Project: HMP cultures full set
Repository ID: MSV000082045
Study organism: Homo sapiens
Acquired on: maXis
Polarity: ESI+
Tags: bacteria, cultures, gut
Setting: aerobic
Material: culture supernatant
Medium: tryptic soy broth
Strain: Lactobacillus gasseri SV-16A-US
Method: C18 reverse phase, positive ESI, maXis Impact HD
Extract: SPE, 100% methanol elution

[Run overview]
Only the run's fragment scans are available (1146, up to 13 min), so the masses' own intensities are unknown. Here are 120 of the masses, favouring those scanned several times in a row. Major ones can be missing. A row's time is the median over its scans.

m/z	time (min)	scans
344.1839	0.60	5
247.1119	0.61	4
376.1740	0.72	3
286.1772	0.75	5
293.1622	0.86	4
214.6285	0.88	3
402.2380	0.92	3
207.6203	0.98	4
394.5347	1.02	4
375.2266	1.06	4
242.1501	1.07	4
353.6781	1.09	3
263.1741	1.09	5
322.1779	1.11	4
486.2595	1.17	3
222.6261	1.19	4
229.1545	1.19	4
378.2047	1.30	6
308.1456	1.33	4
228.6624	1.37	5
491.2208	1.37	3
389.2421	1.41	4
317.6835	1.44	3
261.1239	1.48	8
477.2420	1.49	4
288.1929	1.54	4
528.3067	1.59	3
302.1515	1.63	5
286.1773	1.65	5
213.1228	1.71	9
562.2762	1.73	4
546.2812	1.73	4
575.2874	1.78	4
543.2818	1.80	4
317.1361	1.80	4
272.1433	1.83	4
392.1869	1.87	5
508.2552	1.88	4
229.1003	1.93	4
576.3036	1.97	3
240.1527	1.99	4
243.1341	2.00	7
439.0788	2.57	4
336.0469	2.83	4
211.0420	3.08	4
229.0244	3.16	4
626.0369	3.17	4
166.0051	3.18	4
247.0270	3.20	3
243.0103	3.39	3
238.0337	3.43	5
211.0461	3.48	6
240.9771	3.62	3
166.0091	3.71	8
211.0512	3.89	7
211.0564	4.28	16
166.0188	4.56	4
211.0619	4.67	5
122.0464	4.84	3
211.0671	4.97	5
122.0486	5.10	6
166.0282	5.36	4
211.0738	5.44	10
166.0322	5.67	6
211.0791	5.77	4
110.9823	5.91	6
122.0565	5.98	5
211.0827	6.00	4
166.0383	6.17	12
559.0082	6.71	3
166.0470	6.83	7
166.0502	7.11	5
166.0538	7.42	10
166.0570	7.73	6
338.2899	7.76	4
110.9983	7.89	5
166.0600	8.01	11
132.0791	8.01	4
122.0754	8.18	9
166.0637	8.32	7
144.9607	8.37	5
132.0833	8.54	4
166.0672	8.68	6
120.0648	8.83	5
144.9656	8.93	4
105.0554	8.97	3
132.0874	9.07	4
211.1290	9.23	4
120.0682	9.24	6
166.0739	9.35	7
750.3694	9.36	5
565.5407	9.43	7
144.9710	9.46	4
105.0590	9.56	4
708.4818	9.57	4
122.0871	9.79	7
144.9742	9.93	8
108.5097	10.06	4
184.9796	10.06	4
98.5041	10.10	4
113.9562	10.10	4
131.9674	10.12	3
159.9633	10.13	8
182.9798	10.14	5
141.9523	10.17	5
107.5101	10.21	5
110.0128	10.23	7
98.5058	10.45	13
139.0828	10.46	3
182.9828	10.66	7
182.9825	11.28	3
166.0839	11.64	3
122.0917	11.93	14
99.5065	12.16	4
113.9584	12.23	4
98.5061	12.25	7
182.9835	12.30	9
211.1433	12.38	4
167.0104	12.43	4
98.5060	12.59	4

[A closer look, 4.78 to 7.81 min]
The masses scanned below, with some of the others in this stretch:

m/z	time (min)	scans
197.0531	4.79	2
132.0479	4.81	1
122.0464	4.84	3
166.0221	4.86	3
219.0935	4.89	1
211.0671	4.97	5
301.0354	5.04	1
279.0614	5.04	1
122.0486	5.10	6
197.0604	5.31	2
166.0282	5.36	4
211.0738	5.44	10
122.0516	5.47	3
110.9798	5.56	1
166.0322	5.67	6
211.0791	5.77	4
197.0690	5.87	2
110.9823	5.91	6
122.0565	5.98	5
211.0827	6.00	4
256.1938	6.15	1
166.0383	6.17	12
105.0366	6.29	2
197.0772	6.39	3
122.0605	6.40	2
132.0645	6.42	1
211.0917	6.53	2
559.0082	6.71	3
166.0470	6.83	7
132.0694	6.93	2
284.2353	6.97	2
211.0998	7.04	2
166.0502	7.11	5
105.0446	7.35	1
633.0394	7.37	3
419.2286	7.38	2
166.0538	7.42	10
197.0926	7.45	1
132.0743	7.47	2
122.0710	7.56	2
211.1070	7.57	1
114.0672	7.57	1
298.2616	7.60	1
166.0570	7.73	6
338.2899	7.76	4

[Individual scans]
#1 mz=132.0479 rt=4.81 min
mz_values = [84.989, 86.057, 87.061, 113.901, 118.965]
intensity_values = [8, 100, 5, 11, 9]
Best ion formula, uncertain: C5H10NOS+. Some main peaks are unassigned, so the spectrum may be mixed.

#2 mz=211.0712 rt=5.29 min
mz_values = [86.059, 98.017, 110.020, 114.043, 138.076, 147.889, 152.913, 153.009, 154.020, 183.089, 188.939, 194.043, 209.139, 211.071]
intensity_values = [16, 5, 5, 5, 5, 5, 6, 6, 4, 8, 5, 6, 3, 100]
Precursor loses NH3 to 194.043. Low-mass fragments fit 86.059 C4H8NO+.

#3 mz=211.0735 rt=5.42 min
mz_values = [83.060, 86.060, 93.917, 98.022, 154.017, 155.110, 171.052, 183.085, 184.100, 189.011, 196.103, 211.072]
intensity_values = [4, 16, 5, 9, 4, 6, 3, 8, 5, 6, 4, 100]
Low-mass fragments fit 86.060 C4H8NO+, 83.060 C4H7N2+.

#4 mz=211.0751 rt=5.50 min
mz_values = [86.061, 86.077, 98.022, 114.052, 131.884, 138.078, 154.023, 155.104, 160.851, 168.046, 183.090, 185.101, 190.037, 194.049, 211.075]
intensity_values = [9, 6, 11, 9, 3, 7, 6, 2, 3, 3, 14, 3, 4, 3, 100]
Precursor loses NH3 to 194.049. Low-mass fragments fit 86.061 C4H8NO+.

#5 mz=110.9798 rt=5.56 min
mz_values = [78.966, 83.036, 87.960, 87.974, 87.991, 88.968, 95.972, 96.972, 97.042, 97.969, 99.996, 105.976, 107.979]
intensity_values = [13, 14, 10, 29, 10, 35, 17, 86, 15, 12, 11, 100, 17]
Reads as inorganic or metal-containing ion. Estimated probability 0.80.

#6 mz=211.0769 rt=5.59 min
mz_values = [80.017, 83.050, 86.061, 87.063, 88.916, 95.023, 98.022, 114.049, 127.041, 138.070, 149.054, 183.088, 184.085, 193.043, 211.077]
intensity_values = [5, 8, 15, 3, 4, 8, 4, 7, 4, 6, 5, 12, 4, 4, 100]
Low-mass fragments fit 86.061 C4H8NO+.

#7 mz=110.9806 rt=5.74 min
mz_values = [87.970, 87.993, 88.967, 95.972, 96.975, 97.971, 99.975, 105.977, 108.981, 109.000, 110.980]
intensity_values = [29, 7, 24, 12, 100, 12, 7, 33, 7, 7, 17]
Reads as inorganic or metal-containing ion. Estimated probability 0.80.

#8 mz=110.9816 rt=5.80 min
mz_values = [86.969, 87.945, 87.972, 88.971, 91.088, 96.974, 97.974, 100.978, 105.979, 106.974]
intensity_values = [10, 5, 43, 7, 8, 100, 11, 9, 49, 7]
Reads as inorganic or metal-containing ion. Estimated probability 0.80.

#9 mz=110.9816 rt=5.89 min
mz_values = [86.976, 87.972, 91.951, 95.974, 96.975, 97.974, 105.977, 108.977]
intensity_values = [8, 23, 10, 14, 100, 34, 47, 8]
Reads as inorganic or metal-containing ion. Estimated probability 0.80.

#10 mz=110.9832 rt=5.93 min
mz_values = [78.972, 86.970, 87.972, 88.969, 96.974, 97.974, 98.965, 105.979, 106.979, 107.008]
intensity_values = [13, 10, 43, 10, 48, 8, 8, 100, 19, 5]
Reads as inorganic or metal-containing ion. Estimated probability 0.80.

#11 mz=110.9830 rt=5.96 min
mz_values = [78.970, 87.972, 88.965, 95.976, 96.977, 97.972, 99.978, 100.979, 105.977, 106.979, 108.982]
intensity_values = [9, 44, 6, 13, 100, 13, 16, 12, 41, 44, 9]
Reads as inorganic or metal-containing ion. Estimated probability 0.80.

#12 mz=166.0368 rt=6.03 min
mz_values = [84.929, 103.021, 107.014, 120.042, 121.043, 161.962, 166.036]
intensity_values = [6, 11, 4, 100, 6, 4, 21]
Unassigned.

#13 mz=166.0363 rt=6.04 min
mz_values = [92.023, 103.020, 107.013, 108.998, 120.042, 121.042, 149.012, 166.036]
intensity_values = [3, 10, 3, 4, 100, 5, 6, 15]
No confident match or formula.

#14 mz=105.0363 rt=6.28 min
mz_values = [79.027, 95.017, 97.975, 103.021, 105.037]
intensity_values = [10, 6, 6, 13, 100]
Best ion formula, uncertain: C4H9OS+. This scan alone may not settle the call.

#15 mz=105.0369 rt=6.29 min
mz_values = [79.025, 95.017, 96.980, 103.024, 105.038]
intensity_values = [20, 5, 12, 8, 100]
Likely formula C4H8OS ([M+H]+, ion C4H9OS+).

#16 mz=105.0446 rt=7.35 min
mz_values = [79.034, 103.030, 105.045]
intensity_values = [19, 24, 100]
The ion is C6H5N2+. This scan alone may not settle the call.

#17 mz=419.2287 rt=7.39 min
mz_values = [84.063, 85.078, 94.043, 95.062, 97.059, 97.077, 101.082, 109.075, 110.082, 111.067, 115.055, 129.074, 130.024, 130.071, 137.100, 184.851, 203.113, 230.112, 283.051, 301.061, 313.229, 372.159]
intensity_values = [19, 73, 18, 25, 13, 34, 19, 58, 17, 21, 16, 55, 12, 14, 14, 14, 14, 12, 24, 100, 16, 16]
Low-mass fragments fit 115.055 C9H7+, 109.075 C6H9N2+.

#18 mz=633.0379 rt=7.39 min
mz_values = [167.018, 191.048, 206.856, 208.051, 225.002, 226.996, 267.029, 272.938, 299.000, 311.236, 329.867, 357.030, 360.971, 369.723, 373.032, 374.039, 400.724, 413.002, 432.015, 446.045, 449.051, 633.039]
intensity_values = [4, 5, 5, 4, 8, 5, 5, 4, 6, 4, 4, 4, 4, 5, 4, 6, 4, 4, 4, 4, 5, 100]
Best ion formula, uncertain: C25H22BrF3N4NaO4S+. Estimated probability 0.56.
Structure candidates for C25H22BrF3N4O4S [M+Na]+, most likely first: Saprisartan, CCc1nc(C2CC2)c(C(N)=O)n1Cc1ccc2oc(-c3ccccc3NS(=O)(=O)C(F)(F)F)c(Br)c2c1 (0.33); not listed (0.67)

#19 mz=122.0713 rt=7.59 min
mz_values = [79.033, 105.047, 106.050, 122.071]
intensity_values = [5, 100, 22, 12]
Likely formula C6H7N3 ([M+H]+, ion C6H8N3+).

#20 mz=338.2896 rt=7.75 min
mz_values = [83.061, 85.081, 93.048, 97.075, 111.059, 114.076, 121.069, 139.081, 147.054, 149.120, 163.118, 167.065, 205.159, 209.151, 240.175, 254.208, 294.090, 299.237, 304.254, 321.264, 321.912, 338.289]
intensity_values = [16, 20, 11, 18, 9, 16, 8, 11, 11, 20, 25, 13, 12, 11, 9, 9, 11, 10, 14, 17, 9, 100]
Low-mass fragments fit 97.075 C5H9N2+, 83.061 C4H7N2+.

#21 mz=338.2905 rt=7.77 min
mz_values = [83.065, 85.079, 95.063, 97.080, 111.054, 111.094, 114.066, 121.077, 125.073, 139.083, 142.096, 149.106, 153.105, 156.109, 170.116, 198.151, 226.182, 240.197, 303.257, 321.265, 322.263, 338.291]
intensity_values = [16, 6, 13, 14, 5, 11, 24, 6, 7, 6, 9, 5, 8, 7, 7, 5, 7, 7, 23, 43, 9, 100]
Precursor loses NH3 to 321.265.

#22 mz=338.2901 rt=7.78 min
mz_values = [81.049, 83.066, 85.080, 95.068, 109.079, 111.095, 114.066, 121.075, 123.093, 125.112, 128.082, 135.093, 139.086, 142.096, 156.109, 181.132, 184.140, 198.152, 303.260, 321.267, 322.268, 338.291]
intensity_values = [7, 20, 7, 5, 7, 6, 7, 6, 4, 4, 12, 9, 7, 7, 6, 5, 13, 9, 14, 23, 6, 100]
Low-mass fragments fit 123.093 C7H11N2+, 121.075 C7H9N2+.

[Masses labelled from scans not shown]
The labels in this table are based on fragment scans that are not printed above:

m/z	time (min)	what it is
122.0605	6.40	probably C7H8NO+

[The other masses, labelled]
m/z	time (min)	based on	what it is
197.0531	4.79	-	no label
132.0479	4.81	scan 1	tentatively C5H10NOS+ (the spectrum may be mixed)
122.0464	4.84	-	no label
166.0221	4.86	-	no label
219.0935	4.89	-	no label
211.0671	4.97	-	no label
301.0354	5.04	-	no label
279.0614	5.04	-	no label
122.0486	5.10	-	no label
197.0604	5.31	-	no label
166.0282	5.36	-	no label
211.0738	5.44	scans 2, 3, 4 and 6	no label
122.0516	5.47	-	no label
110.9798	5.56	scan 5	probably an inorganic or metal-containing ion
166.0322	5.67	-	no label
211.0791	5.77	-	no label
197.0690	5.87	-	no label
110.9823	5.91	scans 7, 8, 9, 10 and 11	probably an inorganic or metal-containing ion
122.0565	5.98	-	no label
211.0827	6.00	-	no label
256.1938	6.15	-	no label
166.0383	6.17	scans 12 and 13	no label
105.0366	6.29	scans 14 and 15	probably C4H8OS [M+H]+
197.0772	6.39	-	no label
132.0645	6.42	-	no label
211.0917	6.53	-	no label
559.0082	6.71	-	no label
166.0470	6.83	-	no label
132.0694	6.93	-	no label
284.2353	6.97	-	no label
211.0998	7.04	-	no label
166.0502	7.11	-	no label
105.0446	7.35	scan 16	probably C6H5N2+
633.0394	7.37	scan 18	tentatively C25H22BrF3N4NaO4S+
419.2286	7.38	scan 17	no label
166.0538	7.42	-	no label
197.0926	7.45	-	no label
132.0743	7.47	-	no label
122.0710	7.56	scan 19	probably C6H7N3 [M+H]+
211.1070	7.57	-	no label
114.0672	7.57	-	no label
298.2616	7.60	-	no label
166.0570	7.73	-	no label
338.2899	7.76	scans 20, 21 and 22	no label